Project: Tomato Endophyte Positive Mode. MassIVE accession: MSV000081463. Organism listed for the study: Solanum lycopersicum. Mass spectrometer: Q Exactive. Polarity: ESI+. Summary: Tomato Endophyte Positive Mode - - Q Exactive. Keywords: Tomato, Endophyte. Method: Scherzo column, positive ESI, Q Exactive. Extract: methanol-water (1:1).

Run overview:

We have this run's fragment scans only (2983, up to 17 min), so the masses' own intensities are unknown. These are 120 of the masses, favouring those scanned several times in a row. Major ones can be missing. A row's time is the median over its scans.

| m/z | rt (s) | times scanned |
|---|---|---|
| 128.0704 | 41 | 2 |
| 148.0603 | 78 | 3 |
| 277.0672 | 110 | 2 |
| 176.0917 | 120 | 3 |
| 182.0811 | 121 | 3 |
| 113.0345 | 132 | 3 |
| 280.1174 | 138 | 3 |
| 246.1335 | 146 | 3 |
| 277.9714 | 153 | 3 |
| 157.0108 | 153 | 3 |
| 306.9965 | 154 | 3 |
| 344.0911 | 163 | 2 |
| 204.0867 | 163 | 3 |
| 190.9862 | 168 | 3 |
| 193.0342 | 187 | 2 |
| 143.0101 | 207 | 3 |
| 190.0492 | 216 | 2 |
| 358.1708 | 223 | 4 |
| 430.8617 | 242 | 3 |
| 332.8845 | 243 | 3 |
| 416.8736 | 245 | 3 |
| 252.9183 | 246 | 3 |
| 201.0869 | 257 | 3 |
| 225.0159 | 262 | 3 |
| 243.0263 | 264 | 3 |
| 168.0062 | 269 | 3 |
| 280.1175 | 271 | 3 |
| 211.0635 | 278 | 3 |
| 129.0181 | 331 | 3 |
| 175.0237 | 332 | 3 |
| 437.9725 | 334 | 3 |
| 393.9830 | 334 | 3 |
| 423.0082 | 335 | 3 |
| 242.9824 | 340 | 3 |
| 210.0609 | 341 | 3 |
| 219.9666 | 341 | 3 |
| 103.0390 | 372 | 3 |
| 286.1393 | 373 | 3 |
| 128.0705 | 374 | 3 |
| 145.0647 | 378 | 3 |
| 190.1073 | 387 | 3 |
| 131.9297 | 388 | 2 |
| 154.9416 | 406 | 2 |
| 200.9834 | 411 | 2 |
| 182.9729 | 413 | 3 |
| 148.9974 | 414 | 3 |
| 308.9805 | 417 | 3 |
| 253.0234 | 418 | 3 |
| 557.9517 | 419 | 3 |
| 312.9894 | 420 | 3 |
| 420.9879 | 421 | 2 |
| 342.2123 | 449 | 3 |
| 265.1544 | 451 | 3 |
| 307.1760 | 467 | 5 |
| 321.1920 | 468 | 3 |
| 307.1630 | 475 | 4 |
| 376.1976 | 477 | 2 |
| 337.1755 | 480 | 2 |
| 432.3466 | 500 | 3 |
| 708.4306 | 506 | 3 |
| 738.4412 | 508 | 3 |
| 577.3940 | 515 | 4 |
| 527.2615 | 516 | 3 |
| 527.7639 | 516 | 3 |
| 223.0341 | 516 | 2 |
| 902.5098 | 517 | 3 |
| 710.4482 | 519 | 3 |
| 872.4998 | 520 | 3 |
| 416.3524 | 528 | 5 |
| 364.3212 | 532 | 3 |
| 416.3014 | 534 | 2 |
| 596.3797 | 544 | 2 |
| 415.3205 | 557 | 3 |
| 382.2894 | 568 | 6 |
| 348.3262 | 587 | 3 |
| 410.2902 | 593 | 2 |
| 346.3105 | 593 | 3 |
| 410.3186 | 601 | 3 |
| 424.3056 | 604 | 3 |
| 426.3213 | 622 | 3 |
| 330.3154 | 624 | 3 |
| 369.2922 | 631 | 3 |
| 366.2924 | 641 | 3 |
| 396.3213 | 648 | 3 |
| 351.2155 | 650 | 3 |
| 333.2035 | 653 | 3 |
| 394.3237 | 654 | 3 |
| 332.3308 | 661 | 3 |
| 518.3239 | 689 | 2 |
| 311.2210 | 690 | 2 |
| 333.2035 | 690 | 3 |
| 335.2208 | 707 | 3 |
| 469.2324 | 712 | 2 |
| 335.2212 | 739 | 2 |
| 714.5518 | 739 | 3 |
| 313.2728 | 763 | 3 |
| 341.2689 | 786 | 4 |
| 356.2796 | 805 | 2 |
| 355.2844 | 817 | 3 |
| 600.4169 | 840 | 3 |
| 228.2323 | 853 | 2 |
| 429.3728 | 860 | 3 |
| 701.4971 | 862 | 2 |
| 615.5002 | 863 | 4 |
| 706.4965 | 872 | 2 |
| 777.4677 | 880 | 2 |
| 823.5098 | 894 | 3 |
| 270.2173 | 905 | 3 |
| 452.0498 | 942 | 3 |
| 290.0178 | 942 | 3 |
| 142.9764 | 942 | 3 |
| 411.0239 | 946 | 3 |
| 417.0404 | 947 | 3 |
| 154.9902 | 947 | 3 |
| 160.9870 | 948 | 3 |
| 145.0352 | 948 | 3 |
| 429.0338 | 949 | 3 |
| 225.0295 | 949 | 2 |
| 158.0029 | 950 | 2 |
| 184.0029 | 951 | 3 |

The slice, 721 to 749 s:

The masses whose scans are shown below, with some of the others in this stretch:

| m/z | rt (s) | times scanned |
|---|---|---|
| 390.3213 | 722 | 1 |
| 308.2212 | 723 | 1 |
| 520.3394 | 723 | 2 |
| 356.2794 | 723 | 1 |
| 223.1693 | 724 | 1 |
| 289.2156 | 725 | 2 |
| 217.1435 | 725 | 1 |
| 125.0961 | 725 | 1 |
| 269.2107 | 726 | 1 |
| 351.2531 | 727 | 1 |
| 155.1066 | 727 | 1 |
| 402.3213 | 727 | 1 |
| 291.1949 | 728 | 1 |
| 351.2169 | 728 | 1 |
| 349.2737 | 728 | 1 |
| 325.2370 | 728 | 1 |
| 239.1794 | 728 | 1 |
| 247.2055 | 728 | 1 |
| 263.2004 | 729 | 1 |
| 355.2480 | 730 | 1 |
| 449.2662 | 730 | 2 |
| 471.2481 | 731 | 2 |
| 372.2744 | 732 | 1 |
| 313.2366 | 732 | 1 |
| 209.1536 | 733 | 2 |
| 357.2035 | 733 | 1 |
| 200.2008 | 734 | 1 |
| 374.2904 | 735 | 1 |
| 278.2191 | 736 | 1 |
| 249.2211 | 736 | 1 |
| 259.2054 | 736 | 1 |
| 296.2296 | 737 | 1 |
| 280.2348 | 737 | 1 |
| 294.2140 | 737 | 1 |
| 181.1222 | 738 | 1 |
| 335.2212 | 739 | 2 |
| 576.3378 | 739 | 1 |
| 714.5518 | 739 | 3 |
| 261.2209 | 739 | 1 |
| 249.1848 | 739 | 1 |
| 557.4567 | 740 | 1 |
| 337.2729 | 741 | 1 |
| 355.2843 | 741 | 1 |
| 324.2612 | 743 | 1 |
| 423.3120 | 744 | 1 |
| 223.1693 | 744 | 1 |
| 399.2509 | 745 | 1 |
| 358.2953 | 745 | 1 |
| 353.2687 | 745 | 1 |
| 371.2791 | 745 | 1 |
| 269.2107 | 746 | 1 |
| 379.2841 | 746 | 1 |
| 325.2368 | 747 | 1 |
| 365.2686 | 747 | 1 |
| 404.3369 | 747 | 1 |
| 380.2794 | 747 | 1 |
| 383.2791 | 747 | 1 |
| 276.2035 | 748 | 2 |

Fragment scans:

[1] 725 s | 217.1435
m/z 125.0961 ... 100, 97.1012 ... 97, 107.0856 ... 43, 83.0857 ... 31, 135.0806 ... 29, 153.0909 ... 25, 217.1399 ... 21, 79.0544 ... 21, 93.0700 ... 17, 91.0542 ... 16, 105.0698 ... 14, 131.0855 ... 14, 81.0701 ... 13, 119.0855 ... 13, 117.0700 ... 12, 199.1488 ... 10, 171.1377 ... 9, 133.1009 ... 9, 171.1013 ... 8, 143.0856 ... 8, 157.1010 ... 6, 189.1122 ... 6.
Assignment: Composition C11H21O4+; not identified further. Estimated probability 1.00.
Fragment ions: m/z 189.1122 C9H17O4+ | m/z 171.1377 C10H19O2+ | m/z 171.1013 C9H15O3+ | m/z 153.0909 C9H13O2+ | m/z 135.0806 C9H11O+ | m/z 133.1009 C10H13+ | m/z 131.0855 C10H11+ | m/z 125.0961 C8H13O+ | m/z 119.0855 C9H11+ | m/z 117.0700 C9H9+ | m/z 107.0856 C8H11+ | m/z 105.0698 C8H9+ | m/z 97.1012 C7H13+ | m/z 93.0700 C7H9+ | m/z 91.0542 C7H7+ | m/z 83.0857 C6H11+ | m/z 81.0701 C6H9+ | m/z 79.0544 C6H7+

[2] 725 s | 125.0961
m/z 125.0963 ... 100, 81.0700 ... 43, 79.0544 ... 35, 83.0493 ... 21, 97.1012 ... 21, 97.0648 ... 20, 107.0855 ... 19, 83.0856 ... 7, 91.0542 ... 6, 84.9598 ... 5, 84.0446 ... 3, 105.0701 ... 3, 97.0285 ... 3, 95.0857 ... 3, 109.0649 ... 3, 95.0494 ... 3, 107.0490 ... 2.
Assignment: Composition C8H13O+; not identified further. Estimated probability 1.00. Class: Organooxygen compounds. Possibly formed in the source.
Fragment ions: m/z 125.0963 C8H13O+ precursor | m/z 109.0649 C7H9O+ | m/z 107.0855 C8H11+ | m/z 97.1012 C7H13+ | m/z 97.0648 C6H9O+ | m/z 95.0857 C7H11+ | m/z 95.0494 C6H7O+ | m/z 91.0542 C7H7+ | m/z 83.0856 C6H11+ | m/z 83.0493 C5H7O+ | m/z 81.0700 C6H9+ | m/z 79.0544 C6H7+

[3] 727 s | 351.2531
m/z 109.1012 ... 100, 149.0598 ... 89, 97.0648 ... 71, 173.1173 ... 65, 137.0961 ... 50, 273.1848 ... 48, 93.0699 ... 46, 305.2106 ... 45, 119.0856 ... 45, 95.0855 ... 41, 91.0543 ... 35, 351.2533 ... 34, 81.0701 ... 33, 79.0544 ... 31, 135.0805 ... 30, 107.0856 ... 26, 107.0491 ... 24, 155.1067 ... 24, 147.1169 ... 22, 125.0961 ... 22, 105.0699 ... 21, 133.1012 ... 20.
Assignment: Composition C21H35O4+; not identified further. Estimated probability 1.00.
Fragment ions: m/z 351.2533 C21H35O4+ precursor | m/z 305.2106 C19H29O3+ | m/z 273.1848 C18H25O2+ | m/z 173.1173 C9H17O3+ | m/z 155.1067 C9H15O2+ | m/z 149.0598 C9H9O2+ | m/z 147.1169 C11H15+ | m/z 137.0961 C9H13O+ | m/z 135.0805 C9H11O+ | m/z 133.1012 C10H13+ | m/z 125.0961 C8H13O+ | m/z 119.0856 C9H11+ | m/z 109.1012 C8H13+ | m/z 107.0856 C8H11+ | m/z 107.0491 C7H7O+ | m/z 105.0699 C8H9+ | m/z 97.0648 C6H9O+ | m/z 95.0855 C7H11+ | m/z 93.0699 C7H9+ | m/z 91.0543 C7H7+ | m/z 81.0701 C6H9+ | m/z 79.0544 C6H7+

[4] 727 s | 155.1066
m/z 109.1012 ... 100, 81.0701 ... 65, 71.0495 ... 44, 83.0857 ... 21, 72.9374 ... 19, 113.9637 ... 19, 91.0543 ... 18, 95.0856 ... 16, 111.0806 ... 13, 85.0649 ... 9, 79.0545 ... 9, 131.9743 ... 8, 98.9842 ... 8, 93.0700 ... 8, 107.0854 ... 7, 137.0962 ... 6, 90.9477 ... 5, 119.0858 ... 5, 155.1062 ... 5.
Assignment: Composition C9H15O2+; not identified further. Estimated probability 1.00.
Fragment ions: m/z 155.1062 C9H15O2+ precursor | m/z 137.0962 C9H13O+ | m/z 119.0858 C9H11+ | m/z 111.0806 C7H11O+ | m/z 109.1012 C8H13+ | m/z 107.0854 C8H11+ | m/z 95.0856 C7H11+ | m/z 93.0700 C7H9+ | m/z 91.0543 C7H7+ | m/z 85.0649 C5H9O+ | m/z 83.0857 C6H11+ | m/z 81.0701 C6H9+ | m/z 79.0545 C6H7+ | m/z 71.0495 C4H7O+

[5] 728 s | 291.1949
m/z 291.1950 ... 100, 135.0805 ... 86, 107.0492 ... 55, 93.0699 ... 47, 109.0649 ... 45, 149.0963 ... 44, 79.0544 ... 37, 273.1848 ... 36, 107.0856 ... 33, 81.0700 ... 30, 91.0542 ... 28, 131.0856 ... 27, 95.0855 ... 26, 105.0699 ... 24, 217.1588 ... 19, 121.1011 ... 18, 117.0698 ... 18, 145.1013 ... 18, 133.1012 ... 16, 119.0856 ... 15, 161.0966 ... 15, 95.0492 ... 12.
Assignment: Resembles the [M+H]+ spectrum of Normethandrone (CC1(O)CCC2C3CCC4=CC(=O)CCC4C3CCC21C, m/z 289.2162); the precursor differs by +O -CH2. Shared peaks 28, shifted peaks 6. Ion C18H27O3+, neutral C18H26O3. Treat the relationship as a lead only.
Fragment ions: m/z 291.1950 C18H27O3+ precursor | m/z 273.1848 C18H25O2+ | m/z 161.0966 C11H13O+ | m/z 149.0963 C10H13O+ | m/z 145.1013 C11H13+ | m/z 135.0805 C9H11O+ | m/z 133.1012 C10H13+ | m/z 131.0856 C10H11+ | m/z 121.1011 C9H13+ | m/z 119.0856 C9H11+ | m/z 117.0698 C9H9+ | m/z 109.0649 C7H9O+ | m/z 107.0856 C8H11+ | m/z 107.0492 C7H7O+ | m/z 105.0699 C8H9+ | m/z 95.0855 C7H11+ | m/z 95.0492 C6H7O+ | m/z 93.0699 C7H9+ | m/z 91.0542 C7H7+ | m/z 81.0700 C6H9+ | m/z 79.0544 C6H7+

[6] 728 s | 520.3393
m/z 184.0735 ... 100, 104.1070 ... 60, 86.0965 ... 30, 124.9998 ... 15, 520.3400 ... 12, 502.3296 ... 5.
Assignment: Lipid: LPC 18:2 (C26H50NO7P, [M+H]+).
Fragment ions: m/z 520.3400 C26H51NO7P+ precursor | m/z 502.3296 C26H49NO6P+ | m/z 184.0735 C5H15NO4P+ | m/z 124.9998 C2H6O4P+ | m/z 104.1070 C5H14NO+ | m/z 86.0965 C5H12N+

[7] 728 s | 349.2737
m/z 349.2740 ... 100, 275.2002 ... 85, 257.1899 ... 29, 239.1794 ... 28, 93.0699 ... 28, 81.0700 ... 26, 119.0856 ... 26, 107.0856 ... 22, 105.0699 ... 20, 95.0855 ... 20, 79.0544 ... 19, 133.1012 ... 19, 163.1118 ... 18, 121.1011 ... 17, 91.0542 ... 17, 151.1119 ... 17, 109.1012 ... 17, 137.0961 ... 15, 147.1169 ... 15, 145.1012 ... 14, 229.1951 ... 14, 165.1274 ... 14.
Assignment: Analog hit: FA 18:2;O3 | [M+H-2H2O]+ | delta +56.0626 | +C4H8. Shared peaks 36, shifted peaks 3. Ion formula C22H37O3+. Likely change: C4H8 more (longer chain). The link is tentative.
Fragment ions: m/z 349.2740 C22H37O3+ precursor | m/z 275.2002 C18H27O2+ | m/z 229.1951 C17H25+ | m/z 165.1274 C11H17O+ | m/z 163.1118 C11H15O+ | m/z 151.1119 C10H15O+ | m/z 147.1169 C11H15+ | m/z 145.1012 C11H13+ | m/z 137.0961 C9H13O+ | m/z 133.1012 C10H13+ | m/z 121.1011 C9H13+ | m/z 119.0856 C9H11+ | m/z 109.1012 C8H13+ | m/z 107.0856 C8H11+ | m/z 105.0699 C8H9+ | m/z 95.0855 C7H11+ | m/z 93.0699 C7H9+ | m/z 91.0542 C7H7+ | m/z 81.0700 C6H9+ | m/z 79.0544 C6H7+

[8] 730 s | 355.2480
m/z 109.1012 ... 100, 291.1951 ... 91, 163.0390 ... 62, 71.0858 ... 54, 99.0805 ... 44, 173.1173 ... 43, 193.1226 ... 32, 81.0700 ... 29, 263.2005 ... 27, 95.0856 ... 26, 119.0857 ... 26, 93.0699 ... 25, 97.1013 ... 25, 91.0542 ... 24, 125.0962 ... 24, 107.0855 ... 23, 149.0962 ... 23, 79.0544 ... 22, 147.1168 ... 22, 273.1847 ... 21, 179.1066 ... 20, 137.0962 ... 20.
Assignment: Likely formula C20H34O5 ([M+H]+, ion C20H35O5+). Estimated probability 0.91.
Fragment ions: m/z 291.1951 C18H27O3+ | m/z 273.1847 C18H25O2+ | m/z 263.2005 C17H27O2+ | m/z 193.1226 C12H17O2+ | m/z 179.1066 C11H15O2+ | m/z 173.1173 C9H17O3+ | m/z 163.0390 C9H7O3+ | m/z 149.0962 C10H13O+ | m/z 147.1168 C11H15+ | m/z 137.0962 C9H13O+ | m/z 125.0962 C8H13O+ | m/z 119.0857 C9H11+ | m/z 109.1012 C8H13+ | m/z 107.0855 C8H11+ | m/z 99.0805 C6H11O+ | m/z 97.1013 C7H13+ | m/z 95.0856 C7H11+ | m/z 93.0699 C7H9+ | m/z 91.0542 C7H7+ | m/z 81.0700 C6H9+ | m/z 79.0544 C6H7+ | m/z 71.0858 C5H11+

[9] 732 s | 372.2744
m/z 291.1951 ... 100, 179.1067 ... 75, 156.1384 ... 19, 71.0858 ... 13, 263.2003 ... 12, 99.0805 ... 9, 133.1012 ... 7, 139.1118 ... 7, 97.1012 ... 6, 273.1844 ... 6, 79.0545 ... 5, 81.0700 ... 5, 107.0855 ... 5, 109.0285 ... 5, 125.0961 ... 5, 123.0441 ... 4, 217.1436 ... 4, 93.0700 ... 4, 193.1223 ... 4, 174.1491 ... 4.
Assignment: Appears at about the same time as scan 8, and the two masses fit one molecule, C20H34O5, as [M+H]+ there and [M+NH4]+ here. The ion is then C20H38NO5+.
Fragment ions: m/z 291.1951 C18H27O3+ | m/z 273.1844 C18H25O2+ | m/z 263.2003 C17H27O2+ | m/z 217.1436 C11H21O4+ | m/z 193.1223 C12H17O2+ | m/z 179.1067 C11H15O2+ | m/z 174.1491 C9H20NO2+ | m/z 156.1384 C9H18NO+ | m/z 139.1118 C9H15O+ | m/z 133.1012 C10H13+ | m/z 125.0961 C8H13O+ | m/z 123.0441 C7H7O2+ | m/z 109.0285 C6H5O2+ | m/z 107.0855 C8H11+ | m/z 99.0805 C6H11O+ | m/z 97.1012 C7H13+ | m/z 93.0700 C7H9+ | m/z 81.0700 C6H9+ | m/z 79.0545 C6H7+ | m/z 71.0858 C5H11+

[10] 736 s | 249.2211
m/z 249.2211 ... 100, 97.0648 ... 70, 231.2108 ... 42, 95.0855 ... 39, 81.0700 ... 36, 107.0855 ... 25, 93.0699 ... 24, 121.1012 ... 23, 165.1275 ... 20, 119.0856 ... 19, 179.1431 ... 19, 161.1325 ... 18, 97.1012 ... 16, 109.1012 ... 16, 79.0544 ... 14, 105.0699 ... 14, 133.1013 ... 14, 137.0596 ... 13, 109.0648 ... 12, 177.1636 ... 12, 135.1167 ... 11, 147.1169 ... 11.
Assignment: Composition C17H29O+; not identified further. Estimated probability 0.99.
Fragment ions: m/z 249.2211 C17H29O+ precursor | m/z 231.2108 C17H27+ | m/z 179.1431 C12H19O+ | m/z 177.1636 C13H21+ | m/z 165.1275 C11H17O+ | m/z 161.1325 C12H17+ | m/z 147.1169 C11H15+ | m/z 135.1167 C10H15+ | m/z 133.1013 C10H13+ | m/z 121.1012 C9H13+ | m/z 119.0856 C9H11+ | m/z 109.1012 C8H13+ | m/z 109.0648 C7H9O+ | m/z 107.0855 C8H11+ | m/z 105.0699 C8H9+ | m/z 97.1012 C7H13+ | m/z 97.0648 C6H9O+ | m/z 95.0855 C7H11+ | m/z 93.0699 C7H9+ | m/z 81.0700 C6H9+ | m/z 79.0544 C6H7+

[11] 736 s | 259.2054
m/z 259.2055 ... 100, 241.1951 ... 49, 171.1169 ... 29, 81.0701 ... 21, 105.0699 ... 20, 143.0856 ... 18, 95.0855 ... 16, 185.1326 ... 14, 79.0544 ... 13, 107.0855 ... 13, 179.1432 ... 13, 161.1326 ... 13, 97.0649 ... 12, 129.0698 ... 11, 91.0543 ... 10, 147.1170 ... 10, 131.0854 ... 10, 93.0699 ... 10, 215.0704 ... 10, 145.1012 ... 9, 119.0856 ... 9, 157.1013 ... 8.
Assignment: Composition C18H27O+; not identified further. Estimated probability 1.00.
Fragment ions: m/z 259.2055 C18H27O+ precursor | m/z 241.1951 C18H25+ | m/z 185.1326 C14H17+ | m/z 179.1432 C12H19O+ | m/z 171.1169 C13H15+ | m/z 161.1326 C12H17+ | m/z 157.1013 C12H13+ | m/z 147.1170 C11H15+ | m/z 145.1012 C11H13+ | m/z 143.0856 C11H11+ | m/z 131.0854 C10H11+ | m/z 129.0698 C10H9+ | m/z 119.0856 C9H11+ | m/z 107.0855 C8H11+ | m/z 105.0699 C8H9+ | m/z 97.0649 C6H9O+ | m/z 95.0855 C7H11+ | m/z 93.0699 C7H9+ | m/z 91.0543 C7H7+ | m/z 81.0701 C6H9+ | m/z 79.0544 C6H7+

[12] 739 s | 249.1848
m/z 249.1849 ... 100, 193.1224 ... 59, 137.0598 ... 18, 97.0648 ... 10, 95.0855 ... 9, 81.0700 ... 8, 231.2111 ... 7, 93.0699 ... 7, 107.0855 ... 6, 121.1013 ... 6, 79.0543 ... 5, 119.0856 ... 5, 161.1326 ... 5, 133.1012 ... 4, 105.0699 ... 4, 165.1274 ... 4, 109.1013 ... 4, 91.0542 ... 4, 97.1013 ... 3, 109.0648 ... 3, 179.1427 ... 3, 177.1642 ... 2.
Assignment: Likely formula C16H24O2 ([M+H]+, ion C16H25O2+). Estimated probability 0.90.
Fragment ions: m/z 249.1849 C16H25O2+ precursor | m/z 193.1224 C12H17O2+ | m/z 179.1427 C12H19O+ | m/z 177.1642 C13H21+ | m/z 165.1274 C11H17O+ | m/z 161.1326 C12H17+ | m/z 137.0598 C8H9O2+ | m/z 133.1012 C10H13+ | m/z 121.1013 C9H13+ | m/z 119.0856 C9H11+ | m/z 109.1013 C8H13+ | m/z 109.0648 C7H9O+ | m/z 107.0855 C8H11+ | m/z 105.0699 C8H9+ | m/z 97.1013 C7H13+ | m/z 97.0648 C6H9O+ | m/z 95.0855 C7H11+ | m/z 93.0699 C7H9+ | m/z 91.0542 C7H7+ | m/z 81.0700 C6H9+ | m/z 79.0543 C6H7+

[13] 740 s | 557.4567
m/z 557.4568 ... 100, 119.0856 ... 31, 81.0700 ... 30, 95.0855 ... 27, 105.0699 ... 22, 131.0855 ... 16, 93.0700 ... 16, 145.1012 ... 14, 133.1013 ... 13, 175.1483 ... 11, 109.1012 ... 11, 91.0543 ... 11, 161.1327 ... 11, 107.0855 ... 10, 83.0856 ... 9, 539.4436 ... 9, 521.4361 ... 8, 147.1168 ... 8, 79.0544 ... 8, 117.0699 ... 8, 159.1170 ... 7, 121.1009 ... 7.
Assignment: Ion formula probably C36H61O4+. Estimated probability 0.70.
Fragment ions: m/z 557.4568 C36H61O4+ precursor | m/z 521.4361 C36H57O2+ | m/z 175.1483 C13H19+ | m/z 161.1327 C12H17+ | m/z 159.1170 C12H15+ | m/z 147.1168 C11H15+ | m/z 145.1012 C11H13+ | m/z 133.1013 C10H13+ | m/z 131.0855 C10H11+ | m/z 121.1009 C9H13+ | m/z 119.0856 C9H11+ | m/z 117.0699 C9H9+ | m/z 109.1012 C8H13+ | m/z 107.0855 C8H11+ | m/z 105.0699 C8H9+ | m/z 95.0855 C7H11+ | m/z 93.0700 C7H9+ | m/z 91.0543 C7H7+ | m/z 83.0856 C6H11+ | m/z 81.0700 C6H9+ | m/z 79.0544 C6H7+

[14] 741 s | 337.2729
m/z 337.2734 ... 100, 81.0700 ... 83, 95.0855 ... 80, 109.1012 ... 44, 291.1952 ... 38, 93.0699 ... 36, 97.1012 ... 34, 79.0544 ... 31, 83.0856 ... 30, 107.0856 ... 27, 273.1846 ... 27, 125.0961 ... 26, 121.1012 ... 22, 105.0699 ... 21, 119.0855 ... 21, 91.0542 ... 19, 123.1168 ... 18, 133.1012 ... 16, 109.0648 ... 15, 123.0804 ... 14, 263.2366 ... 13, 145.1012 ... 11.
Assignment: Level 3: related to FA 18:2, with +C3H4O (+56.0262 Da). 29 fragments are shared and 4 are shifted. That gives C21H36O3 ([M+H]+). The formula is firmer than the structure.
Fragment ions: m/z 337.2734 C21H37O3+ precursor | m/z 145.1012 C11H13+ | m/z 133.1012 C10H13+ | m/z 125.0961 C8H13O+ | m/z 123.1168 C9H15+ | m/z 123.0804 C8H11O+ | m/z 121.1012 C9H13+ | m/z 119.0855 C9H11+ | m/z 109.1012 C8H13+ | m/z 109.0648 C7H9O+ | m/z 107.0856 C8H11+ | m/z 105.0699 C8H9+ | m/z 97.1012 C7H13+ | m/z 95.0855 C7H11+ | m/z 93.0699 C7H9+ | m/z 91.0542 C7H7+ | m/z 83.0856 C6H11+ | m/z 81.0700 C6H9+ | m/z 79.0544 C6H7+

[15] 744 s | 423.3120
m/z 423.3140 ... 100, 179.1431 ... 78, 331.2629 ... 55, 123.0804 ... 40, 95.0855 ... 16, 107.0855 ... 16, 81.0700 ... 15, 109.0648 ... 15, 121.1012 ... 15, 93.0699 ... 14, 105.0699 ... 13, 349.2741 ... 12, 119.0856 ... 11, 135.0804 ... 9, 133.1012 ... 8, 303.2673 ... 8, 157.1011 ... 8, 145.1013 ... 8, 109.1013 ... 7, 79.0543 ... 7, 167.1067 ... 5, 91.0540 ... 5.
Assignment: By mass alone: 157.1011 C12H13+, 145.1013 C11H13+, 135.0804 C9H11O+, 133.1012 C10H13+, 123.0804 C8H11O+, 121.1012 C9H13+, 119.0856 C9H11+, 109.1013 C8H13+, 109.0648 C7H9O+, 107.0855 C8H11+, 105.0699 C8H9+, 95.0855 C7H11+, 93.0699 C7H9+, 91.0540 C7H7+, 81.0700 C6H9+, 79.0543 C6H7+. Tentative formulas, best first: C25H43O5+, score 0.44. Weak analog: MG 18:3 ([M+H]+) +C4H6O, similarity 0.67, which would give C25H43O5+.

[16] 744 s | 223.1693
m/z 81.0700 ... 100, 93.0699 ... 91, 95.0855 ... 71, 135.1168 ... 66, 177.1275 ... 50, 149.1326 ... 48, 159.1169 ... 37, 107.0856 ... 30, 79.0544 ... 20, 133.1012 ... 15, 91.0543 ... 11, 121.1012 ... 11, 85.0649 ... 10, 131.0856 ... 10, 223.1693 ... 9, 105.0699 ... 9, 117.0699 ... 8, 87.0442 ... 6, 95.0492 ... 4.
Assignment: Composition C14H23O2+; not identified further. Estimated probability 1.00.
Fragment ions: m/z 223.1693 C14H23O2+ precursor | m/z 177.1275 C12H17O+ | m/z 159.1169 C12H15+ | m/z 149.1326 C11H17+ | m/z 135.1168 C10H15+ | m/z 133.1012 C10H13+ | m/z 121.1012 C9H13+ | m/z 117.0699 C9H9+ | m/z 107.0856 C8H11+ | m/z 105.0699 C8H9+ | m/z 95.0855 C7H11+ | m/z 95.0492 C6H7O+ | m/z 93.0699 C7H9+ | m/z 91.0543 C7H7+ | m/z 87.0442 C4H7O2+ | m/z 85.0649 C5H9O+ | m/z 81.0700 C6H9+ | m/z 79.0544 C6H7+

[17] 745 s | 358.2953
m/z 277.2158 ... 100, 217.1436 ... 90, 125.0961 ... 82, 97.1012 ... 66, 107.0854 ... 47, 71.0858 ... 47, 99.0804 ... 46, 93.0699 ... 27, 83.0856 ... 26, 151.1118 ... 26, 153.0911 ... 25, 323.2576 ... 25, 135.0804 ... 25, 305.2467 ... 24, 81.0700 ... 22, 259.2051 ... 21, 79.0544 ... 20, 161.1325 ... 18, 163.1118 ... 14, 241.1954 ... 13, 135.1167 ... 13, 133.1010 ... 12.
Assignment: Ion formula probably C20H40NO4+. Estimated probability 0.56.
Fragment ions: m/z 323.2576 C20H35O3+ | m/z 305.2467 C20H33O2+ | m/z 277.2158 C18H29O2+ | m/z 259.2051 C18H27O+ | m/z 241.1954 C18H25+ | m/z 217.1436 C11H21O4+ | m/z 163.1118 C11H15O+ | m/z 161.1325 C12H17+ | m/z 153.0911 C9H13O2+ | m/z 151.1118 C10H15O+ | m/z 135.1167 C10H15+ | m/z 135.0804 C9H11O+ | m/z 133.1010 C10H13+ | m/z 125.0961 C8H13O+ | m/z 107.0854 C8H11+ | m/z 99.0804 C6H11O+ | m/z 97.1012 C7H13+ | m/z 93.0699 C7H9+ | m/z 83.0856 C6H11+ | m/z 81.0700 C6H9+ | m/z 79.0544 C6H7+ | m/z 71.0858 C5H11+

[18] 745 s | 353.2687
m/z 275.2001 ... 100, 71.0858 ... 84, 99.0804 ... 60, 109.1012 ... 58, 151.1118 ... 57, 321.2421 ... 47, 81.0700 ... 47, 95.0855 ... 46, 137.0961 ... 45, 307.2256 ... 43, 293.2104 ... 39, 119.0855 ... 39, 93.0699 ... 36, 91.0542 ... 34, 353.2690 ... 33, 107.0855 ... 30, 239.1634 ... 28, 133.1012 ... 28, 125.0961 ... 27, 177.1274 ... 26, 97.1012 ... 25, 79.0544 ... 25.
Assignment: Ion formula probably C21H37O4+. Estimated probability 0.88.
Fragment ions: m/z 353.2690 C21H37O4+ precursor | m/z 321.2421 C20H33O3+ | m/z 307.2256 C19H31O3+ | m/z 293.2104 C18H29O3+ | m/z 275.2001 C18H27O2+ | m/z 239.1634 C14H23O3+ | m/z 177.1274 C12H17O+ | m/z 151.1118 C10H15O+ | m/z 137.0961 C9H13O+ | m/z 133.1012 C10H13+ | m/z 125.0961 C8H13O+ | m/z 119.0855 C9H11+ | m/z 109.1012 C8H13+ | m/z 107.0855 C8H11+ | m/z 99.0804 C6H11O+ | m/z 97.1012 C7H13+ | m/z 95.0855 C7H11+ | m/z 93.0699 C7H9+ | m/z 91.0542 C7H7+ | m/z 81.0700 C6H9+ | m/z 79.0544 C6H7+ | m/z 71.0858 C5H11+

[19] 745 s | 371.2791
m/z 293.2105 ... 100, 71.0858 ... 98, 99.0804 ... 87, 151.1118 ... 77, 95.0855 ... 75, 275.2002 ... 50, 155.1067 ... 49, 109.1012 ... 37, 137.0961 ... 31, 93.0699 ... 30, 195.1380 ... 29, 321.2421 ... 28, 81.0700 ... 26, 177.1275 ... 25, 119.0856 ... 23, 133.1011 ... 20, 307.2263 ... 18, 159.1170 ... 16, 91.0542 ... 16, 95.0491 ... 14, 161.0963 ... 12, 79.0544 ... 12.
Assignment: Likely formula C21H38O5 ([M+H]+, ion C21H39O5+). Estimated probability 0.87.
Fragment ions: m/z 321.2421 C20H33O3+ | m/z 307.2263 C19H31O3+ | m/z 293.2105 C18H29O3+ | m/z 275.2002 C18H27O2+ | m/z 195.1380 C12H19O2+ | m/z 177.1275 C12H17O+ | m/z 161.0963 C11H13O+ | m/z 159.1170 C12H15+ | m/z 155.1067 C9H15O2+ | m/z 151.1118 C10H15O+ | m/z 137.0961 C9H13O+ | m/z 133.1011 C10H13+ | m/z 119.0856 C9H11+ | m/z 109.1012 C8H13+ | m/z 99.0804 C6H11O+ | m/z 95.0855 C7H11+ | m/z 95.0491 C6H7O+ | m/z 93.0699 C7H9+ | m/z 91.0542 C7H7+ | m/z 81.0700 C6H9+ | m/z 79.0544 C6H7+ | m/z 71.0858 C5H11+

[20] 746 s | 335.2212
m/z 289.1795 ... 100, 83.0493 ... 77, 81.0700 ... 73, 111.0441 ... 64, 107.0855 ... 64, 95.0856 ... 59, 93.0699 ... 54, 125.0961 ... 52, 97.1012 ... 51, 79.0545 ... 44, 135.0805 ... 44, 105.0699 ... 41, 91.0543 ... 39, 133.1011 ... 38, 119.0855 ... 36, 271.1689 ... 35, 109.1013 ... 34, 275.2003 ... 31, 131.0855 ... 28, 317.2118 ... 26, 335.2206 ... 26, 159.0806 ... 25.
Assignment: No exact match. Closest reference: FA 18:3;O2 ([M+H-H2O]+ 293.2111), shifted by +42.0106 (+C2H2O). (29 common, 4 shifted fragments) That gives C20H31O4+. Treat the relationship as a lead only.
Fragment ions: m/z 335.2206 C20H31O4+ precursor | m/z 317.2118 C20H29O3+ | m/z 275.2003 C18H27O2+ | m/z 159.0806 C11H11O+ | m/z 135.0805 C9H11O+ | m/z 133.1011 C10H13+ | m/z 131.0855 C10H11+ | m/z 125.0961 C8H13O+ | m/z 119.0855 C9H11+ | m/z 111.0441 C6H7O2+ | m/z 109.1013 C8H13+ | m/z 107.0855 C8H11+ | m/z 105.0699 C8H9+ | m/z 97.1012 C7H13+ | m/z 95.0856 C7H11+ | m/z 93.0699 C7H9+ | m/z 91.0543 C7H7+ | m/z 83.0493 C5H7O+ | m/z 81.0700 C6H9+ | m/z 79.0545 C6H7+

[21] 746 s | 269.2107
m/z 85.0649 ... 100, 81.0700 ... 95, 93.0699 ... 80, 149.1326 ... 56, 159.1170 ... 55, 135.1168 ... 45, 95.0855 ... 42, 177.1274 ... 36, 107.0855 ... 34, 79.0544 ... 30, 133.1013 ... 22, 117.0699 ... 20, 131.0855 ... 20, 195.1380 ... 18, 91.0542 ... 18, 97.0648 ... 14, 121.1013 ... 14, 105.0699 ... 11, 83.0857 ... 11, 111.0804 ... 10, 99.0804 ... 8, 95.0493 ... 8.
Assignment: Ion formula probably C16H29O3+. Estimated probability 0.86.
Fragment ions: m/z 195.1380 C12H19O2+ | m/z 149.1326 C11H17+ | m/z 135.1168 C10H15+ | m/z 133.1013 C10H13+ | m/z 131.0855 C10H11+ | m/z 121.1013 C9H13+ | m/z 117.0699 C9H9+ | m/z 111.0804 C7H11O+ | m/z 107.0855 C8H11+ | m/z 105.0699 C8H9+ | m/z 99.0804 C6H11O+ | m/z 97.0648 C6H9O+ | m/z 95.0855 C7H11+ | m/z 95.0493 C6H7O+ | m/z 93.0699 C7H9+ | m/z 91.0542 C7H7+ | m/z 85.0649 C5H9O+ | m/z 83.0857 C6H11+ | m/z 81.0700 C6H9+ | m/z 79.0544 C6H7+

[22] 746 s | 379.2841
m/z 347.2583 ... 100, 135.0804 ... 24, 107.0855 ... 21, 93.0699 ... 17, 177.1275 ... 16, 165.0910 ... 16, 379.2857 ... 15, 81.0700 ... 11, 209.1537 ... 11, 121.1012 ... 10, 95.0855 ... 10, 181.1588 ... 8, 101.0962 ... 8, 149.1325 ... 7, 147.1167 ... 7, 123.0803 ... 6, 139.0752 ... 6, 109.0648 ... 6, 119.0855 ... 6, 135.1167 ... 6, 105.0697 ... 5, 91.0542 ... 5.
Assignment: Composition C23H39O4+; not identified further. Estimated probability 0.99.
Fragment ions: m/z 379.2857 C23H39O4+ precursor | m/z 347.2583 C22H35O3+ | m/z 209.1537 C13H21O2+ | m/z 181.1588 C12H21O+ | m/z 177.1275 C12H17O+ | m/z 165.0910 C10H13O2+ | m/z 149.1325 C11H17+ | m/z 147.1167 C11H15+ | m/z 139.0752 C8H11O2+ | m/z 135.1167 C10H15+ | m/z 135.0804 C9H11O+ | m/z 123.0803 C8H11O+ | m/z 121.1012 C9H13+ | m/z 119.0855 C9H11+ | m/z 109.0648 C7H9O+ | m/z 107.0855 C8H11+ | m/z 105.0697 C8H9+ | m/z 101.0962 C6H13O+ | m/z 95.0855 C7H11+ | m/z 93.0699 C7H9+ | m/z 91.0542 C7H7+ | m/z 81.0700 C6H9+

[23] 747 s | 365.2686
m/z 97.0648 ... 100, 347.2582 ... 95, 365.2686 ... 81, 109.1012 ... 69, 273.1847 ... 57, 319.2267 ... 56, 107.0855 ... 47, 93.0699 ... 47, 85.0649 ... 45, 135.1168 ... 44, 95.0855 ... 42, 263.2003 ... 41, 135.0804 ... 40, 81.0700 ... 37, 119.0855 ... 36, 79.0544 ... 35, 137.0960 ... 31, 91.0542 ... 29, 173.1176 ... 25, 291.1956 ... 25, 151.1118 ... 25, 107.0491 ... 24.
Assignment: Composition C22H37O4+; not identified further. Estimated probability 0.94.
Fragment ions: m/z 365.2686 C22H37O4+ precursor | m/z 347.2582 C22H35O3+ | m/z 319.2267 C20H31O3+ | m/z 291.1956 C18H27O3+ | m/z 263.2003 C17H27O2+ | m/z 173.1176 C9H17O3+ | m/z 151.1118 C10H15O+ | m/z 137.0960 C9H13O+ | m/z 135.1168 C10H15+ | m/z 135.0804 C9H11O+ | m/z 119.0855 C9H11+ | m/z 109.1012 C8H13+ | m/z 107.0855 C8H11+ | m/z 107.0491 C7H7O+ | m/z 97.0648 C6H9O+ | m/z 95.0855 C7H11+ | m/z 93.0699 C7H9+ | m/z 91.0542 C7H7+ | m/z 85.0649 C5H9O+ | m/z 81.0700 C6H9+ | m/z 79.0544 C6H7+

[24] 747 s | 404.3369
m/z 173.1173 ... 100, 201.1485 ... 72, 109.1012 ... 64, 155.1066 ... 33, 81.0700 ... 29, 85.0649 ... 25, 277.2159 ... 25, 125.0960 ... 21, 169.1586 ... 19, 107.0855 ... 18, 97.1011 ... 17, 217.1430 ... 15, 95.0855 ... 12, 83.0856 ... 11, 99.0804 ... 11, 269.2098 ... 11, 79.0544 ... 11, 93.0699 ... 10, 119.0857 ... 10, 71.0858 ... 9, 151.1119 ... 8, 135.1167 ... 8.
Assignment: Likely formula C22H42O5 ([M+NH4]+, ion C22H46NO5+). Estimated probability 0.90.
Fragment ions: m/z 217.1430 C11H21O4+ | m/z 201.1485 C11H21O3+ | m/z 173.1173 C9H17O3+ | m/z 169.1586 C11H21O+ | m/z 155.1066 C9H15O2+ | m/z 151.1119 C10H15O+ | m/z 135.1167 C10H15+ | m/z 125.0960 C8H13O+ | m/z 119.0857 C9H11+ | m/z 109.1012 C8H13+ | m/z 107.0855 C8H11+ | m/z 99.0804 C6H11O+ | m/z 97.1011 C7H13+ | m/z 95.0855 C7H11+ | m/z 93.0699 C7H9+ | m/z 85.0649 C5H9O+ | m/z 83.0856 C6H11+ | m/z 81.0700 C6H9+ | m/z 79.0544 C6H7+ | m/z 71.0858 C5H11+

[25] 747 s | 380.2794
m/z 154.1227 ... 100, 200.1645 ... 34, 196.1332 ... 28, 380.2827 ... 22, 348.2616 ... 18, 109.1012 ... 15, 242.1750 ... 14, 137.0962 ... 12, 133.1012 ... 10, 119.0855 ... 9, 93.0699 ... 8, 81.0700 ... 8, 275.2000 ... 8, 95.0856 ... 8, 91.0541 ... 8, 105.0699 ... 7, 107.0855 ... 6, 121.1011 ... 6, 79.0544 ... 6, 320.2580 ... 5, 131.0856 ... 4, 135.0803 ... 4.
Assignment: Composition C22H38NO4+; not identified further. Estimated probability 0.98.
Fragment ions: m/z 380.2827 C22H38NO4+ precursor | m/z 320.2580 C20H34NO2+ | m/z 275.2000 C18H27O2+ | m/z 242.1750 C13H24NO3+ | m/z 200.1645 C11H22NO2+ | m/z 196.1332 C11H18NO2+ | m/z 154.1227 C9H16NO+ | m/z 137.0962 C9H13O+ | m/z 135.0803 C9H11O+ | m/z 133.1012 C10H13+ | m/z 131.0856 C10H11+ | m/z 121.1011 C9H13+ | m/z 119.0855 C9H11+ | m/z 109.1012 C8H13+ | m/z 107.0855 C8H11+ | m/z 105.0699 C8H9+ | m/z 95.0856 C7H11+ | m/z 93.0699 C7H9+ | m/z 91.0541 C7H7+ | m/z 81.0700 C6H9+ | m/z 79.0544 C6H7+

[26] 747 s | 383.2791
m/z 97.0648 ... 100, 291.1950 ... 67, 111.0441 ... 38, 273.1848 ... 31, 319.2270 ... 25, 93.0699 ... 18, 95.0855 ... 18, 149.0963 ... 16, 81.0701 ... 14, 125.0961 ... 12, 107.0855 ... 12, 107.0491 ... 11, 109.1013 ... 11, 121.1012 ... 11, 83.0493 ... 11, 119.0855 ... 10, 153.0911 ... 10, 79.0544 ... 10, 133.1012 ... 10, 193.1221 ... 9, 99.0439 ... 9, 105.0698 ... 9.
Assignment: Composition C22H39O5+; not identified further. Estimated probability 0.98.
Fragment ions: m/z 319.2270 C20H31O3+ | m/z 193.1221 C12H17O2+ | m/z 153.0911 C9H13O2+ | m/z 149.0963 C10H13O+ | m/z 133.1012 C10H13+ | m/z 125.0961 C8H13O+ | m/z 121.1012 C9H13+ | m/z 119.0855 C9H11+ | m/z 111.0441 C6H7O2+ | m/z 109.1013 C8H13+ | m/z 107.0855 C8H11+ | m/z 107.0491 C7H7O+ | m/z 105.0698 C8H9+ | m/z 99.0439 C5H7O2+ | m/z 97.0648 C6H9O+ | m/z 95.0855 C7H11+ | m/z 93.0699 C7H9+ | m/z 83.0493 C5H7O+ | m/z 81.0701 C6H9+ | m/z 79.0544 C6H7+

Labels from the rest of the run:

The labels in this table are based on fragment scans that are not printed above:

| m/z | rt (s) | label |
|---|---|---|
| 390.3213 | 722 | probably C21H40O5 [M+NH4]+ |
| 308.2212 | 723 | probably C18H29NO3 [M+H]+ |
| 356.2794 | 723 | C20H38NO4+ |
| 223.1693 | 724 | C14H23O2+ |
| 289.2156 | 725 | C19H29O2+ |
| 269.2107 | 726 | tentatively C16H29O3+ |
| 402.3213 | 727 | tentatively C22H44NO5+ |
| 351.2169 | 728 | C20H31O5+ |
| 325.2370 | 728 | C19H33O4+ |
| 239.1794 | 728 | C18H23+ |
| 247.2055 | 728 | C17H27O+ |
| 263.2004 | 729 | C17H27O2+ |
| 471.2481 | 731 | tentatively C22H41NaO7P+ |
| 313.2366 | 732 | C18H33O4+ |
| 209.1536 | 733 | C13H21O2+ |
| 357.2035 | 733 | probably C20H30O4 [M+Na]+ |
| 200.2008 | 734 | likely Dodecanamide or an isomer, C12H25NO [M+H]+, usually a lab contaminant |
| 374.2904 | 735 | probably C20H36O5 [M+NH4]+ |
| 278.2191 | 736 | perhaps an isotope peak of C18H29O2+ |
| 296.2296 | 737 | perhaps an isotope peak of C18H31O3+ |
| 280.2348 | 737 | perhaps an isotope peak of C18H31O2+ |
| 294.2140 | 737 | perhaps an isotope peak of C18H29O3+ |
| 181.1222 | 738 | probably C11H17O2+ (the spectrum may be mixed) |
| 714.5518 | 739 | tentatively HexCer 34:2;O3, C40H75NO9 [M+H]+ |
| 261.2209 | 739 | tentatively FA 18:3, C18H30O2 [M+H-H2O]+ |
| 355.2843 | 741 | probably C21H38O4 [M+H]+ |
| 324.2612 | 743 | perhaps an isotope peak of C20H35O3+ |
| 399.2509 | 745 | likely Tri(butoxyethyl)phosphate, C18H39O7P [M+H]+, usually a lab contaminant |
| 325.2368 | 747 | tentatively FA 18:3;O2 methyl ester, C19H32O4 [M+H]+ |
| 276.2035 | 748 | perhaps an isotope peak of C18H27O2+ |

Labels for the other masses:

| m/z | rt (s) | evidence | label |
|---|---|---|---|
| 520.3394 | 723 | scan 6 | LPC 18:2, C26H50NO7P [M+H]+ |
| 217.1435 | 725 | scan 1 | C11H21O4+ |
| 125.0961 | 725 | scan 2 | C8H13O+ |
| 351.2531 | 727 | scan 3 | C21H35O4+ |
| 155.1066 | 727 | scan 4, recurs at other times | C9H15O2+ (perhaps background, or a peak's tail) |
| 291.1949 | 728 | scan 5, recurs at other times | probably C18H26O3 [M+H]+ (perhaps background, or a peak's tail) |
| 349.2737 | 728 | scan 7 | C22H37O3+ |
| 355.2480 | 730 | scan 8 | probably C20H34O5 [M+H]+ |
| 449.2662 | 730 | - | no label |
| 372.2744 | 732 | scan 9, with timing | probably [M+NH4]+ of the molecule that gives 355.2480 (C20H34O5) |
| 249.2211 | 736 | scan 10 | C17H29O+ |
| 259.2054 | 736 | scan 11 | C18H27O+ |
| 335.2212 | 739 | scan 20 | C20H31O4+ |
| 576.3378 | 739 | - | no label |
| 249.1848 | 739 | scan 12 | probably C16H24O2 [M+H]+ |
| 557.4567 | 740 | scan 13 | tentatively C36H61O4+ |
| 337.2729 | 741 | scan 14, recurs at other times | probably C21H36O3 [M+H]+ (perhaps background, or a peak's tail) |
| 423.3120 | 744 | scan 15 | no label |
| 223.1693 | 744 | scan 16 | C14H23O2+ |
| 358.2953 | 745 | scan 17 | tentatively C20H40NO4+ |
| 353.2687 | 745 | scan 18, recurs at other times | tentatively C21H37O4+ (perhaps background, or a peak's tail) |
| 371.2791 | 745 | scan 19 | probably C21H38O5 [M+H]+ |
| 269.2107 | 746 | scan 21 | tentatively C16H29O3+ |
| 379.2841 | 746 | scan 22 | C23H39O4+ |
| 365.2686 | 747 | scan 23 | C22H37O4+ |
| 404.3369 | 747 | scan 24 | probably C22H42O5 [M+NH4]+ |
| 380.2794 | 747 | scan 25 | C22H38NO4+ |
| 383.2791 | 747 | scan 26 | C22H39O5+ |

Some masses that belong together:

- At 730 s, 2 masses probably come from one molecule, C20H34O5: 355.2480 [M+H]+ and 372.2744 [M+NH4]+.